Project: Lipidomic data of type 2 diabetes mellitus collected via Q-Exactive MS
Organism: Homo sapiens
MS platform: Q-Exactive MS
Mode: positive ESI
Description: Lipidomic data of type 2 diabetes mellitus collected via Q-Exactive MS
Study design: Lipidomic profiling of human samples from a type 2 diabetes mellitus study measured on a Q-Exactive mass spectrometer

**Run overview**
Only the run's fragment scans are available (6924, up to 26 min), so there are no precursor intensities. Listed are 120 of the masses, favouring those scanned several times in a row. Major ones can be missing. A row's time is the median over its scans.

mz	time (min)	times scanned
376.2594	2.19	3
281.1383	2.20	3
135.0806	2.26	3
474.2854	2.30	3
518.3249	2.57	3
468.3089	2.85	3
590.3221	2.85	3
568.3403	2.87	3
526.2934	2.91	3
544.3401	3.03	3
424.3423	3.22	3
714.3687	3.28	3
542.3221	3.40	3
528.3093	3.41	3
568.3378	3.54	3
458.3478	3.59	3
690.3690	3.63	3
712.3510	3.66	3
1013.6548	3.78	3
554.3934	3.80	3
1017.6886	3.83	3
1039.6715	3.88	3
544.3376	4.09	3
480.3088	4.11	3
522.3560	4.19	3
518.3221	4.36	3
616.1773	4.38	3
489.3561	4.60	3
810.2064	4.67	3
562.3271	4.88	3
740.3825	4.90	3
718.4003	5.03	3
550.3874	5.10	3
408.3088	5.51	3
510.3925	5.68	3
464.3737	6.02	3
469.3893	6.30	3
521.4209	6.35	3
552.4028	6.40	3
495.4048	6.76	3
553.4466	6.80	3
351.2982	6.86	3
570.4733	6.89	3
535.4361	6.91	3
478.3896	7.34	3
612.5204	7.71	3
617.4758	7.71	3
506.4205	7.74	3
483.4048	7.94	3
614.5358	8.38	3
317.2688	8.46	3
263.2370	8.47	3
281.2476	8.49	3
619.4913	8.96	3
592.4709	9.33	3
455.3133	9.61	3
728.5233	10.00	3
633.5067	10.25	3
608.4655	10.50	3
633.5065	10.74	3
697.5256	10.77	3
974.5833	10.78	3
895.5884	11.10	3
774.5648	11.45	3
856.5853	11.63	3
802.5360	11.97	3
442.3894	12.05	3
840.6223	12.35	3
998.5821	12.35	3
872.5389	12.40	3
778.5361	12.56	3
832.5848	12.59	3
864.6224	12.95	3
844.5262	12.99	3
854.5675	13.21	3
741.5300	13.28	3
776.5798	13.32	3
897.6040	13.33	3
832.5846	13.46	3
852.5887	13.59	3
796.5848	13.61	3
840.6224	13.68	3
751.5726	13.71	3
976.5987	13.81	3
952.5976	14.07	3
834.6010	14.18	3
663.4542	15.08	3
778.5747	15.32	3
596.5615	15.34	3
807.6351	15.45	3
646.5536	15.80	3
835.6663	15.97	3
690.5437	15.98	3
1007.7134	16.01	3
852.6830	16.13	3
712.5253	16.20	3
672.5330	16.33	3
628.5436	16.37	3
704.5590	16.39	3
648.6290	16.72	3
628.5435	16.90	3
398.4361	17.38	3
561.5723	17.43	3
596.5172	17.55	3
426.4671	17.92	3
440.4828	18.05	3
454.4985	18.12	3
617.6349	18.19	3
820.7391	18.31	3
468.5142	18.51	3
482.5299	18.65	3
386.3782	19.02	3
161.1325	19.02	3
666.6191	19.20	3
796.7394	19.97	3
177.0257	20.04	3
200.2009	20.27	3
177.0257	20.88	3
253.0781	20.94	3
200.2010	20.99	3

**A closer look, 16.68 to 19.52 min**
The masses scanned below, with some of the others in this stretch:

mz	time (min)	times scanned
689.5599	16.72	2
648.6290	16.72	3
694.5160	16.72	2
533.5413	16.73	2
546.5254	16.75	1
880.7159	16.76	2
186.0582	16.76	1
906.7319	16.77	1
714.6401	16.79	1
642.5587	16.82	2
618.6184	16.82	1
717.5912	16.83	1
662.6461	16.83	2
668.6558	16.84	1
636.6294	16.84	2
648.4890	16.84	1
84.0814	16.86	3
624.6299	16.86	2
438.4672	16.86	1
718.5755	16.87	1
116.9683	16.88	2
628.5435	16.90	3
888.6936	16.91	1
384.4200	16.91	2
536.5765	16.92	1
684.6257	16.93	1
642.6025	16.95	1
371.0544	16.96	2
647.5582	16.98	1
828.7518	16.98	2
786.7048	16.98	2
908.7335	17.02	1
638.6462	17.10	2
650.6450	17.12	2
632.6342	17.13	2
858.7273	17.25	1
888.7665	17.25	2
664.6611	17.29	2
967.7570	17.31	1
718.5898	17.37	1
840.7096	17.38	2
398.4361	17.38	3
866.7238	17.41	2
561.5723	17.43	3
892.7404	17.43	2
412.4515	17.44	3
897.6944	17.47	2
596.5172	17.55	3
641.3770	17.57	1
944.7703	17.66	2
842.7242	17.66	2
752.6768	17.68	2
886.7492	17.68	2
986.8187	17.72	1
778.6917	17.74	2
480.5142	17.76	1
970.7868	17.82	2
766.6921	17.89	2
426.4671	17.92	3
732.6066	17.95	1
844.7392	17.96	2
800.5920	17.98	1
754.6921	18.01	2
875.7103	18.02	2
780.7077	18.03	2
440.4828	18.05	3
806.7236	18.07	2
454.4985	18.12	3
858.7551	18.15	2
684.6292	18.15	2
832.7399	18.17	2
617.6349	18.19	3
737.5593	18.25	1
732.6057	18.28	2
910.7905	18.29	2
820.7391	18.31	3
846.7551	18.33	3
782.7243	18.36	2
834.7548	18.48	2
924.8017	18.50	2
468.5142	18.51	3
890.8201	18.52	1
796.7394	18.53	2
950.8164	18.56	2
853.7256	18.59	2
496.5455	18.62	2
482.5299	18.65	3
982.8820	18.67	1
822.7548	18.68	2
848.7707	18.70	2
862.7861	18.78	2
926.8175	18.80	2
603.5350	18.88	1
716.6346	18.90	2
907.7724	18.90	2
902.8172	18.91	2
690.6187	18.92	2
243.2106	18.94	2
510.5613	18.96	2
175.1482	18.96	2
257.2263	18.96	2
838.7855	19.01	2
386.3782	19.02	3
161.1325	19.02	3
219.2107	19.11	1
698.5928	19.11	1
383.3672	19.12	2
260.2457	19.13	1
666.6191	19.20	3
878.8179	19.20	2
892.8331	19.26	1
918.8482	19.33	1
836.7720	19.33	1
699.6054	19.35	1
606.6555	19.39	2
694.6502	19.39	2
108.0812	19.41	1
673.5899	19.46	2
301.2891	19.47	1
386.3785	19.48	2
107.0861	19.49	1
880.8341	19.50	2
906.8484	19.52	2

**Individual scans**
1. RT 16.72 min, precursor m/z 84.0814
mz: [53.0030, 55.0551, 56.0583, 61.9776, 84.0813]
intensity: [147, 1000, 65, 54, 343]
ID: Best ion formula, uncertain: C5H10N+.
Peak assignments:
  55.0551 = C4H7+ loss of CH3N
  84.0813 = precursor

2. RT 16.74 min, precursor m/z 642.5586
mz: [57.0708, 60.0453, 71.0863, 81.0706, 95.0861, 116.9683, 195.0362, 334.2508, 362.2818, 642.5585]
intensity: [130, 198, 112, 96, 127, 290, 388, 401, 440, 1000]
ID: Low-mass fragments fit 95.0861 C7H11+, 81.0706 C6H9+.

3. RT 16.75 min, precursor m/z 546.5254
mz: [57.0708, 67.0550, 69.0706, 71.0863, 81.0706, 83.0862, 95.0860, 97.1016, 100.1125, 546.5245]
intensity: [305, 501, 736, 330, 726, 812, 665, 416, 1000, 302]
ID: Low-mass fragments fit 100.1125 C6H14N+, 97.1016 C7H13+, 95.0860 C7H11+, 83.0862 C6H11+, 81.0706 C6H9+.

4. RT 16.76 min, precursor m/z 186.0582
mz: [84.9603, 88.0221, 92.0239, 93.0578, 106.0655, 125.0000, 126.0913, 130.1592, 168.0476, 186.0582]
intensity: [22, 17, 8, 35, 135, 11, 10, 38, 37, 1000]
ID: Best ion formula, uncertain: C8H12NO2S+.
Peak assignments:
  88.0221 = C3H6NS+ loss of C5H6O2
  93.0578 = C6H7N+•
  106.0655 = C7H8N+ loss of CH4O2S
  126.0913 = C7H12NO+ loss of COS
  168.0476 = C8H10NOS+ loss of H2O
  186.0582 = precursor

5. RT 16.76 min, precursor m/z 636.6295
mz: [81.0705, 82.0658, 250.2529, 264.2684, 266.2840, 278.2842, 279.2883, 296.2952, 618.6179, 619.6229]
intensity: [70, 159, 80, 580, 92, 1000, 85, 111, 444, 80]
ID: [M+H]+ of Cer 41:1;O2, C41H81NO3 (rule-based lipid annotation).
Peak assignments:
  81.0705 = C6H9+
  82.0658 = C5H8N+
  296.2952 = C19H38NO+

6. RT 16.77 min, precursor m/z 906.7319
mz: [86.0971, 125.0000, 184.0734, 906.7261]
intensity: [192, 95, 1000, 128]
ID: Likely formula C54H100NO7P ([M+H]+, ion C54H101NO7P+).
Peak assignments:
  86.0971 = C5H12N+
  125.0000 = C2H6O4P+
  184.0734 = C5H15NO4P+
  906.7261 = precursor

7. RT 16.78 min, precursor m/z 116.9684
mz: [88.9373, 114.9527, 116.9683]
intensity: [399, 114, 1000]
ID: Likely inorganic or metal-containing ion.

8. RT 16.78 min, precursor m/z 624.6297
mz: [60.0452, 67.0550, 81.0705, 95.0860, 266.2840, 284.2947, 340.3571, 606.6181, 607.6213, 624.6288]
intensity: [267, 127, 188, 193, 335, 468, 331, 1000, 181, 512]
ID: Lipid Cer 40:0;O2 (C40H81NO3, [M+H]+); chains and positions are not fixed.

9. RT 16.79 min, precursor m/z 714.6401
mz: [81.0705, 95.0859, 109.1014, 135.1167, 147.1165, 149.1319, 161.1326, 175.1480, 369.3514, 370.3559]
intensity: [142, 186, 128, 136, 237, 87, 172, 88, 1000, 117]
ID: Best ion formula, uncertain: C46H84NO4+.

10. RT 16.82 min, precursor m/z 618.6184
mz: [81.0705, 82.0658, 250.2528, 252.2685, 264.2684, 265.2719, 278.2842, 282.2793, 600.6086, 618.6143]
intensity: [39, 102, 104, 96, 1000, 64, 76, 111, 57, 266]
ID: Elutes with scan 5, and together they fit one molecule, C41H81NO3, as [M+H]+ there and [M+H-H2O]+ here. That would make the ion C41H80NO2+.

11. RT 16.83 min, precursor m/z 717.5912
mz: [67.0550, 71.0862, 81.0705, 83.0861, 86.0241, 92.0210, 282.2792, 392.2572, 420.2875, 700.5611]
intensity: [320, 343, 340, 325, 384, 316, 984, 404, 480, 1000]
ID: Low-mass fragments fit 86.0241 C3H4NO2+, 83.0861 C6H11+, 81.0705 C6H9+, 71.0862 C5H11+.

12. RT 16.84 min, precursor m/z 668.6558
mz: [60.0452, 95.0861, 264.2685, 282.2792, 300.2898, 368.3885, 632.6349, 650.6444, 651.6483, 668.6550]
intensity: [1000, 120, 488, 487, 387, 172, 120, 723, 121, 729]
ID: Probably Cer 42:0;O3, C42H85NO4, as [M+H]+.

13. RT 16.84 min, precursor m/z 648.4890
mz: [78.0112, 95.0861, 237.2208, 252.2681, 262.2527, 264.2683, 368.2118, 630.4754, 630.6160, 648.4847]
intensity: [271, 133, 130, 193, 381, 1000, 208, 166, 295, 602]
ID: Low-mass fragments fit 95.0861 C7H11+.

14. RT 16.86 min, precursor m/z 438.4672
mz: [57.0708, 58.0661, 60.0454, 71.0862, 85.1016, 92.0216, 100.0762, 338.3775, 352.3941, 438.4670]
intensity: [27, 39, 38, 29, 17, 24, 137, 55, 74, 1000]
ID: Likely formula C29H59NO ([M+H]+, ion C29H60NO+).
Peak assignments:
  57.0708 = C4H9+
  58.0661 = C3H8N+
  60.0454 = C2H6NO+
  71.0862 = C5H11+
  85.1016 = C6H13+
  100.0762 = C5H10NO+
  352.3941 = C24H50N+ loss of C5H10O
  438.4670 = precursor

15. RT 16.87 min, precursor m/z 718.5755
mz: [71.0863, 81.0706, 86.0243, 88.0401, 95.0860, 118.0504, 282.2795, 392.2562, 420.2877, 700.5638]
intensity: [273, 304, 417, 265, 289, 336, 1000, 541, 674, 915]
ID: Best ion formula, uncertain: C45H77NNaO4+. Another ion of the same compound would help confirm this.
Peak assignments:
  71.0863 = C5H11+
  81.0706 = C6H9+
  86.0243 = C3H4NO2+
  88.0401 = C3H6NO2+
  95.0860 = C7H11+
  118.0504 = C4H8NO3+
  282.2795 = C18H36NO+

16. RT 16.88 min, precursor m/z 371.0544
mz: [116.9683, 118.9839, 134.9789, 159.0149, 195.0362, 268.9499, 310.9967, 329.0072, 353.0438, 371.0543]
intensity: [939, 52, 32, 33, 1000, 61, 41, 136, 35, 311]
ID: Likely metal adduct ion.

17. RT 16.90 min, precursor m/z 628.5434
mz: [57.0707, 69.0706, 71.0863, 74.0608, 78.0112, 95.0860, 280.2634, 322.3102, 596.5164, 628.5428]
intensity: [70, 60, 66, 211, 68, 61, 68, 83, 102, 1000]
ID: Low-mass fragments fit 95.0860 C7H11+, 74.0608 C3H8NO+, 71.0863 C5H11+, 69.0706 C5H9+.

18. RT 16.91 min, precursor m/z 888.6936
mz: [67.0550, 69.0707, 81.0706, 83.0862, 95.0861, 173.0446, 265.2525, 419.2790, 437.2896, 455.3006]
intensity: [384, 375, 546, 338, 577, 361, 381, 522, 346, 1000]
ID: Low-mass fragments fit 95.0861 C7H11+, 83.0862 C6H11+, 81.0706 C6H9+.

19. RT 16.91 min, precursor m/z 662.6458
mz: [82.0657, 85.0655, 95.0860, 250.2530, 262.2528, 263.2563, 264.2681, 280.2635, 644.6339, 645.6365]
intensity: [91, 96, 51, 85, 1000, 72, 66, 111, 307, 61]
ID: Ion formula C43H84NO3+; adduct and structure open.

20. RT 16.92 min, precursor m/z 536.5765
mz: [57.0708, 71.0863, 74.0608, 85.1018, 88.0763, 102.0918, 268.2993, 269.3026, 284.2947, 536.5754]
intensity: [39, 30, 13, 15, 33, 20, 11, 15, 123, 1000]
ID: Likely formula C36H73NO ([M+H]+, ion C36H74NO+). Class: Fatty Acyls.
Chance of each structure for C36H73NO [M+H]+:
  N-octadecyloctadecanamide, CCCCCCCCCCCCCCCCCCNC(=O)CCCCCCCCCCCCCCCCC (0.43)
  CCCCCCCCCCCCCCCCCCNC(=O)CCCCCCCCCCCCCCC(C)C (in silico) (0.06)
  none of these (0.51)
Peak assignments:
  57.0708 = C4H9+
  71.0863 = C5H11+
  74.0608 = C3H8NO+
  85.1018 = C6H13+
  88.0763 = C4H10NO+
  102.0918 = C5H12NO+
  536.5754 = precursor

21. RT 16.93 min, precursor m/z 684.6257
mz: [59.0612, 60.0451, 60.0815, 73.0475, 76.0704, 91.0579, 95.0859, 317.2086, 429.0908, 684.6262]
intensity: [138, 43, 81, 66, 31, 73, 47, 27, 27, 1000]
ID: Ion formula C43H83NNaO3+; adduct and structure open. Another ion of the same compound would help confirm this.

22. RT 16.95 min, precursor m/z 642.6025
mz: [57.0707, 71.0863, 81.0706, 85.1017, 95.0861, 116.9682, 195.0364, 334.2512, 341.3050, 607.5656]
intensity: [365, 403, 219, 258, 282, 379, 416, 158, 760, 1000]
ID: Ion formula C39H80NO5+; adduct and structure open.

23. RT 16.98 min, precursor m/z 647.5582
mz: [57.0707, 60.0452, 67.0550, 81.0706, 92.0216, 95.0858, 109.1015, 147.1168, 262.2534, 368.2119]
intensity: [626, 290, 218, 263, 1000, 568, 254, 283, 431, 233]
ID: Best ion formula, uncertain: C39H76NaO5+. A better scan would help confirm this.

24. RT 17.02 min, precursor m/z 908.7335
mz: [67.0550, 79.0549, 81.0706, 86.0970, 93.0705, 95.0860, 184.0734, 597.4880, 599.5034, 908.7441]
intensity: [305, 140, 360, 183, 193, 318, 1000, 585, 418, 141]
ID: Low-mass fragments fit 95.0860 C7H11+, 93.0705 C7H9+, 86.0970 C5H12N+, 81.0706 C6H9+, 79.0549 C6H7+.

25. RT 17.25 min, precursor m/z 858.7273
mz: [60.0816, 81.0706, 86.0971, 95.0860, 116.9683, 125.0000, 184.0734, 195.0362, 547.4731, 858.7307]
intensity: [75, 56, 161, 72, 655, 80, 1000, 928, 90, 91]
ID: Low-mass fragments fit 95.0860 C7H11+, 86.0971 C5H12N+, 81.0706 C6H9+.

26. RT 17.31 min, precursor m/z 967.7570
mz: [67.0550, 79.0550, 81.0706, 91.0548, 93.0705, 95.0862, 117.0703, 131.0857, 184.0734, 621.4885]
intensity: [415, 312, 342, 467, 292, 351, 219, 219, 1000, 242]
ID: Low-mass fragments fit 131.0857 C10H11+, 117.0703 C9H9+, 95.0862 C7H11+, 93.0705 C7H9+, 91.0548 C7H7+, 81.0706 C6H9+, 79.0550 C6H7+.

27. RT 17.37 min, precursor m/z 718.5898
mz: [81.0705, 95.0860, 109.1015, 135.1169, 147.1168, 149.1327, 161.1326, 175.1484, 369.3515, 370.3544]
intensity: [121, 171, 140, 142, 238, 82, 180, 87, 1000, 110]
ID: Low-mass fragments fit 149.1327 C11H17+, 135.1169 C10H15+, 109.1015 C8H13+, 95.0860 C7H11+, 81.0705 C6H9+.

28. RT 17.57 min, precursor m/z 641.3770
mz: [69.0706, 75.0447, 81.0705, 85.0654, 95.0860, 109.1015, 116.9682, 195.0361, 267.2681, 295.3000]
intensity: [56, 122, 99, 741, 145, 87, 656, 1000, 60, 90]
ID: Low-mass fragments fit 109.1015 C8H13+, 95.0860 C7H11+, 85.0654 C5H9O+, 81.0705 C6H9+, 75.0447 C3H7O2+, 69.0706 C5H9+.

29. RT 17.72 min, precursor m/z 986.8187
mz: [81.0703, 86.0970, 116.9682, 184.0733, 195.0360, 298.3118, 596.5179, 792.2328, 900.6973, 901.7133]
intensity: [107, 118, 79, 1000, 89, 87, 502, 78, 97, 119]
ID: Low-mass fragments fit 86.0970 C5H12N+, 81.0703 C6H9+.

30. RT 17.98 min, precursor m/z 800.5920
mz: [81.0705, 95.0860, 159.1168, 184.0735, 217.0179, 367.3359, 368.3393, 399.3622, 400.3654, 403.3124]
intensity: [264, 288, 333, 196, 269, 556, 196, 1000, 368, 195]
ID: Low-mass fragments fit 95.0860 C7H11+, 81.0705 C6H9+.

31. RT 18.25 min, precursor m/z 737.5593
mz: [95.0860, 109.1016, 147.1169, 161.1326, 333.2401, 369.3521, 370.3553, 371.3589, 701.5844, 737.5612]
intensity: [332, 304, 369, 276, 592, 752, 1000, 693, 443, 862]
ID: Precursor loses HCl to 701.5844. Low-mass fragments fit 161.1326 C12H17+, 147.1169 C11H15+, 109.1016 C8H13+, 95.0860 C7H11+.

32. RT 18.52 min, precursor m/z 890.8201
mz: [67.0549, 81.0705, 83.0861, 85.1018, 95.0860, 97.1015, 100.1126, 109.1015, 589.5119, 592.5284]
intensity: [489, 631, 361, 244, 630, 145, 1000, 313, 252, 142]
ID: Best ion formula, uncertain: C56H108NO6+. A better scan would help confirm this.
Peak assignments:
  67.0549 = C5H7+
  81.0705 = C6H9+
  83.0861 = C6H11+
  85.1018 = C6H13+
  95.0860 = C7H11+
  97.1015 = C7H13+
  109.1015 = C8H13+

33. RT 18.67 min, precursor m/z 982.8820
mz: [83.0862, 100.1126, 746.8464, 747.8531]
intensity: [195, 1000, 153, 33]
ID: Low-mass fragments fit 100.1126 C6H14N+, 83.0862 C6H11+.

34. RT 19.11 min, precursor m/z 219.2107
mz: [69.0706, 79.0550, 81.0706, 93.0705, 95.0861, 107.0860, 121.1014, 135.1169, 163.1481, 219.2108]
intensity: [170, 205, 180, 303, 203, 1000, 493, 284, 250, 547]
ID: Ion formula C16H27+; adduct and structure open.
Chance of each structure for C16H28O [M+H-H2O]+:
  1-(2-ethylcyclopropyl)undeca-2,4-dien-6-ol, CCCCCC(O)C=CC=CCC1CC1CC (0.08)
  CCC=CCC=CC=CC(O)CCCCCC (in silico) (0.04)
  none of these (0.88)
Peak assignments:
  69.0706 = C5H9+
  79.0550 = C6H7+
  81.0706 = C6H9+
  93.0705 = C7H9+
  95.0861 = C7H11+
  107.0860 = C8H11+
  121.1014 = C9H13+ loss of C7H14
  135.1169 = C10H15+ loss of C6H12
  163.1481 = C12H19+ loss of C4H8
  219.2108 = precursor

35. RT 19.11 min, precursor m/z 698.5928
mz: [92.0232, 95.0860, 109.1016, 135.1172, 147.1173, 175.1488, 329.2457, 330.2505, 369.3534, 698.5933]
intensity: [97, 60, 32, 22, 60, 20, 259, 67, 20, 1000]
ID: Probably CE 20:3, C47H78O2, as [M+Na]+. The selected precursor is its M+1 isotope peak.

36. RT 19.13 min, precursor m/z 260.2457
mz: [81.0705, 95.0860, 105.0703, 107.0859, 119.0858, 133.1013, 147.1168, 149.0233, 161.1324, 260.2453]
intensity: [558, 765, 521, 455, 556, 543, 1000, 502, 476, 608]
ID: No annotation.

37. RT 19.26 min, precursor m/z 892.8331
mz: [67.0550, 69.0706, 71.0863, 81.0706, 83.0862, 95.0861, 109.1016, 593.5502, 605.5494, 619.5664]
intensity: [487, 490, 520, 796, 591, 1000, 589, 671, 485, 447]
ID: Ion formula C56H110NO6+; adduct and structure open. Class: Glycerolipids.
Peak assignments:
  67.0550 = C5H7+
  69.0706 = C5H9+
  71.0863 = C5H11+
  81.0706 = C6H9+
  83.0862 = C6H11+
  95.0861 = C7H11+
  109.1016 = C8H13+

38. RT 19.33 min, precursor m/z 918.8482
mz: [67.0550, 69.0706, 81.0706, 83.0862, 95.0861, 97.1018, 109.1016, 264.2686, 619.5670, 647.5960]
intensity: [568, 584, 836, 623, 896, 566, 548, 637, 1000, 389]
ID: Ion formula C58H112NO6+; adduct and structure open. Class: Glycerolipids.
Peak assignments:
  67.0550 = C5H7+
  69.0706 = C5H9+
  81.0706 = C6H9+
  83.0862 = C6H11+
  95.0861 = C7H11+
  97.1018 = C7H13+
  109.1016 = C8H13+
  619.5670 = C40H75O4+

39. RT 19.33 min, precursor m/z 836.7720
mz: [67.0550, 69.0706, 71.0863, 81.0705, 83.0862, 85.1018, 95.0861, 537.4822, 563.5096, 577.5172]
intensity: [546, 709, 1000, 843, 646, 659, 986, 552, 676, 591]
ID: Ion formula C52H102NO6+; adduct and structure open. Class: Glycerolipids.
Peak assignments:
  67.0550 = C5H7+
  69.0706 = C5H9+
  71.0863 = C5H11+
  81.0705 = C6H9+
  83.0862 = C6H11+
  85.1018 = C6H13+
  95.0861 = C7H11+

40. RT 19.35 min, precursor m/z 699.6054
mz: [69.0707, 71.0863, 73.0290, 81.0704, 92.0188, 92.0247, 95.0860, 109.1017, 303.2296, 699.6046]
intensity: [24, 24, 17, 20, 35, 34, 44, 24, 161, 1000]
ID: Ion formula C47H80NaO2+; adduct and structure open. Another ion of the same compound would help confirm this.

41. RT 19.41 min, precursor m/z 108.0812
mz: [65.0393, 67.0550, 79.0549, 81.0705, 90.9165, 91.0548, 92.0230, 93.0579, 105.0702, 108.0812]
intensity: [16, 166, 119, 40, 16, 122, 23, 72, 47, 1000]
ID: Ion formula C7H10N+; adduct and structure open.
Peak assignments:
  65.0393 = C5H5+ loss of C2H5N
  67.0550 = C5H7+ loss of C2H3N
  79.0549 = C6H7+ loss of CH3N
  81.0705 = C6H9+ loss of HCN
  91.0548 = C7H7+ loss of NH3
  93.0579 = C6H7N+•
  108.0812 = precursor

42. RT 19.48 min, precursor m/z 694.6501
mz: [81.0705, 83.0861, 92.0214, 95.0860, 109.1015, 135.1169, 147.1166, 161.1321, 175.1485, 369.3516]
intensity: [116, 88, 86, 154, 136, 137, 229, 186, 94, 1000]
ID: [M+NH4]+ of CE 20:2, C47H80O2 (rule-based lipid annotation).
Peak assignments:
  81.0705 = C6H9+
  83.0861 = C6H11+
  95.0860 = C7H11+
  109.1015 = C8H13+
  135.1169 = C10H15+
  147.1166 = C11H15+
  175.1485 = C13H19+

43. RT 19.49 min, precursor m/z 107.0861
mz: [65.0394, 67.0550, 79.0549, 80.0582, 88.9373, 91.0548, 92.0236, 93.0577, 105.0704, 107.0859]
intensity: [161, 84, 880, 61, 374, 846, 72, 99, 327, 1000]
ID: Ion formula C8H11+; adduct and structure open.
Chance of each structure for C8H12O [M+H-H2O]+:
  2,5-dimethylcyclohexa-2,4-dien-1-ol, CC1=CC=C(C)C(O)C1 (0.07)
  1,5-dimethylcyclohexa-2,4-dien-1-ol, CC1=CC=CC(C)(O)C1 (0.06)
  1,4-dimethylcyclohexa-2,4-dien-1-ol, CC1=CCC(C)(O)C=C1 (0.05)
  none of these (0.82)
Peak assignments:
  65.0394 = C5H5+ loss of C3H6
  67.0550 = C5H7+ loss of C3H4
  79.0549 = C6H7+ loss of C2H4
  91.0548 = C7H7+ loss of CH4
  107.0859 = precursor

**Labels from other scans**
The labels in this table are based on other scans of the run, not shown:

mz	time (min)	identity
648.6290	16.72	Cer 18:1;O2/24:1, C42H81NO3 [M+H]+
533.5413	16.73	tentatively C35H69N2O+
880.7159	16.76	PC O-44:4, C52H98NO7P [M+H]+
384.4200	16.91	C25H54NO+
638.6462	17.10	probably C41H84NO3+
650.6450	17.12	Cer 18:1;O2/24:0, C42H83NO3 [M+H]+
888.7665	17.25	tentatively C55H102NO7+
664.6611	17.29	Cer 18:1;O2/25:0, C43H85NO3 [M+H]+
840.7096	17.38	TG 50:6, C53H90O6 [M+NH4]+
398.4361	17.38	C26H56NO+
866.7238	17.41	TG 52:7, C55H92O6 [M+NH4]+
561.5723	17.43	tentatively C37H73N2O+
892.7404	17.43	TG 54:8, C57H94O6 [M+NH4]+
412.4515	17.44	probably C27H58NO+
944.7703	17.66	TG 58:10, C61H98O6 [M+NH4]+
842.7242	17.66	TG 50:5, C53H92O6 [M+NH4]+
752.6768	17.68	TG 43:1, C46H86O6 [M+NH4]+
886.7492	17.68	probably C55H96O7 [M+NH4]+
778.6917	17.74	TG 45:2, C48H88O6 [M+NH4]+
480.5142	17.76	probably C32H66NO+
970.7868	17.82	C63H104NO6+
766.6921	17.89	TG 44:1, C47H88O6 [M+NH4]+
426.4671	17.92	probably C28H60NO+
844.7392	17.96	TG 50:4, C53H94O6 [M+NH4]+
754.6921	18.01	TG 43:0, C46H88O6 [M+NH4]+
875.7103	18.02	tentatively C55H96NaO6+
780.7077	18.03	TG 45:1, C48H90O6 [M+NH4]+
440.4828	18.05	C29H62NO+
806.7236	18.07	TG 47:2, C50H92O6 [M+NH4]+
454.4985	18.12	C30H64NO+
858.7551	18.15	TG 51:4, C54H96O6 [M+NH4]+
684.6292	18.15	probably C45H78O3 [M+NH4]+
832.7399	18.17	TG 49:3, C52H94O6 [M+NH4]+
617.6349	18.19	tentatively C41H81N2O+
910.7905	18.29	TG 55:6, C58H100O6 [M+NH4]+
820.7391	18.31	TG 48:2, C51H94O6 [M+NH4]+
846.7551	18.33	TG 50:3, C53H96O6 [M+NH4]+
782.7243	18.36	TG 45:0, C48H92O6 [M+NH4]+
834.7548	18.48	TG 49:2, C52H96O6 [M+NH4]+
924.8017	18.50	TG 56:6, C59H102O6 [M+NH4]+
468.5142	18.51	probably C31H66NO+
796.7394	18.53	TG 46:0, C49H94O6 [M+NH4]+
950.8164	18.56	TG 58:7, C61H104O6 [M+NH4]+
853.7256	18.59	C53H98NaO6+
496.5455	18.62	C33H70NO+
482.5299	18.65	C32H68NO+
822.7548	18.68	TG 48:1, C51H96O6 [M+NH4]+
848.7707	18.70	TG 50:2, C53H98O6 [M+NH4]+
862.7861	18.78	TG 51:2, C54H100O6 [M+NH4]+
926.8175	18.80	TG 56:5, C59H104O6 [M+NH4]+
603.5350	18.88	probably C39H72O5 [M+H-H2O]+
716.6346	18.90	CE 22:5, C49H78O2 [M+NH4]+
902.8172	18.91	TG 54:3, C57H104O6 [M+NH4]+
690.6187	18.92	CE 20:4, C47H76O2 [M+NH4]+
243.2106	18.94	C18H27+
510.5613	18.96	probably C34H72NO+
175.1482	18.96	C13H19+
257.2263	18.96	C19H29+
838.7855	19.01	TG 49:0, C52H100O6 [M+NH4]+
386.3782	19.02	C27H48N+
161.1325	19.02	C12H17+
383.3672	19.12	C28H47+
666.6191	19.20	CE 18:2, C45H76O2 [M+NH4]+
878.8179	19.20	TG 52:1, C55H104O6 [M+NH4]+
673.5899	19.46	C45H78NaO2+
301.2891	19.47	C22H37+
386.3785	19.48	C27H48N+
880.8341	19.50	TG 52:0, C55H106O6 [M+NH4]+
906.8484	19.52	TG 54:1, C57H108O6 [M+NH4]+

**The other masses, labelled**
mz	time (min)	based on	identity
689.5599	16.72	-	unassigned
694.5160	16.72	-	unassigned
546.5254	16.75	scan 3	unassigned
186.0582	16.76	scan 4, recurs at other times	tentatively C8H12NO2S+ (perhaps background, or a peak's tail)
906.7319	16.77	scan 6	probably C54H100NO7P [M+H]+
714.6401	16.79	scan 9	tentatively C46H84NO4+
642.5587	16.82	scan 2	unassigned
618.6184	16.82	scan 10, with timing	probably [M+H-H2O]+ of the molecule that gives 636.6294 (Cer 41:1;O2)
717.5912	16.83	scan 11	unassigned
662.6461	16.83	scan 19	probably C43H84NO3+
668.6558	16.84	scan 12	likely Cer 42:0;O3, C42H85NO4 [M+H]+
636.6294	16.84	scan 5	Cer 41:1;O2, C41H81NO3 [M+H]+
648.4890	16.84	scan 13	unassigned
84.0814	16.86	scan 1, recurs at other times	tentatively C5H10N+ (perhaps background, or a peak's tail)
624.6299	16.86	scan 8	likely Cer 40:0;O2, C40H81NO3 [M+H]+
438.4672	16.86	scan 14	probably C29H59NO [M+H]+
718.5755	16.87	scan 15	tentatively C45H77NNaO4+
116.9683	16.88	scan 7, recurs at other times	probably an inorganic or metal-containing ion (perhaps background, or a peak's tail)
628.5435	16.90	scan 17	unassigned
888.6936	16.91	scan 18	unassigned
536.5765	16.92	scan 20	probably C36H73NO [M+H]+
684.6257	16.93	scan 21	probably C43H83NNaO3+
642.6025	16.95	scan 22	probably C39H80NO5+
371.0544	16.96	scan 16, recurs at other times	probably a metal adduct ion (perhaps background, or a peak's tail)
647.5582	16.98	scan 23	tentatively C39H76NaO5+
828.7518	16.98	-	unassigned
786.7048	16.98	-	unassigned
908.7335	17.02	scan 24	unassigned
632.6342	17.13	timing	probably [M+H-H2O]+ of the molecule that gives 650.6450 (Cer 18:1;O2/24:0)
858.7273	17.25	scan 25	unassigned
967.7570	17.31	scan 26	unassigned
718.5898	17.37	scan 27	unassigned
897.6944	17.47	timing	probably [M+Na]+ of the molecule that gives 892.7404 (TG 54:8)
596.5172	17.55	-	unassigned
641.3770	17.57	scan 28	unassigned
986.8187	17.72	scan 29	unassigned
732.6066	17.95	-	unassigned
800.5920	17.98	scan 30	unassigned
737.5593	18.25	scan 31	unassigned
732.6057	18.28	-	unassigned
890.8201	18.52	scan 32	tentatively C56H108NO6+
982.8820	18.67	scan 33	unassigned
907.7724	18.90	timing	probably [M+Na]+ of the molecule that gives 902.8172 (TG 54:3)
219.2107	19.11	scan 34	C16H27+
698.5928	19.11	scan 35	perhaps an isotope peak of C47H78NaO2+
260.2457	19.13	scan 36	unassigned
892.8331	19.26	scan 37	C56H110NO6+
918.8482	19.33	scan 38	C58H112NO6+
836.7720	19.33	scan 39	C52H102NO6+
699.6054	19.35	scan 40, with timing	probably [M+Na]+ of the molecule that gives 694.6502 (CE 20:2)
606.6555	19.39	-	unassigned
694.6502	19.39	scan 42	CE 20:2, C47H80O2 [M+NH4]+
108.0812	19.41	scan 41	C7H10N+
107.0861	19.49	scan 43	C8H11+

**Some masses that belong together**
- At 16.84 min, 2 masses probably come from one molecule, Cer 41:1;O2 (C41H81NO3): 636.6294 [M+H]+ and 618.6184 [M+H-H2O]+.
- At 17.12 min, 2 masses probably come from one molecule, Cer 18:1;O2/24:0 (C42H83NO3): 650.6450 [M+H]+ and 632.6342 [M+H-H2O]+.
- At 17.43 min, 2 masses probably come from one molecule, TG 54:8 (C57H94O6): 892.7404 [M+NH4]+ and 897.6944 [M+Na]+.
- At 18.91 min, 2 masses probably come from one molecule, TG 54:3 (C57H104O6): 902.8172 [M+NH4]+ and 907.7724 [M+Na]+.
- At 19.39 min, 2 masses probably come from one molecule, CE 20:2 (C47H80O2): 694.6502 [M+NH4]+ and 699.6054 [M+Na]+.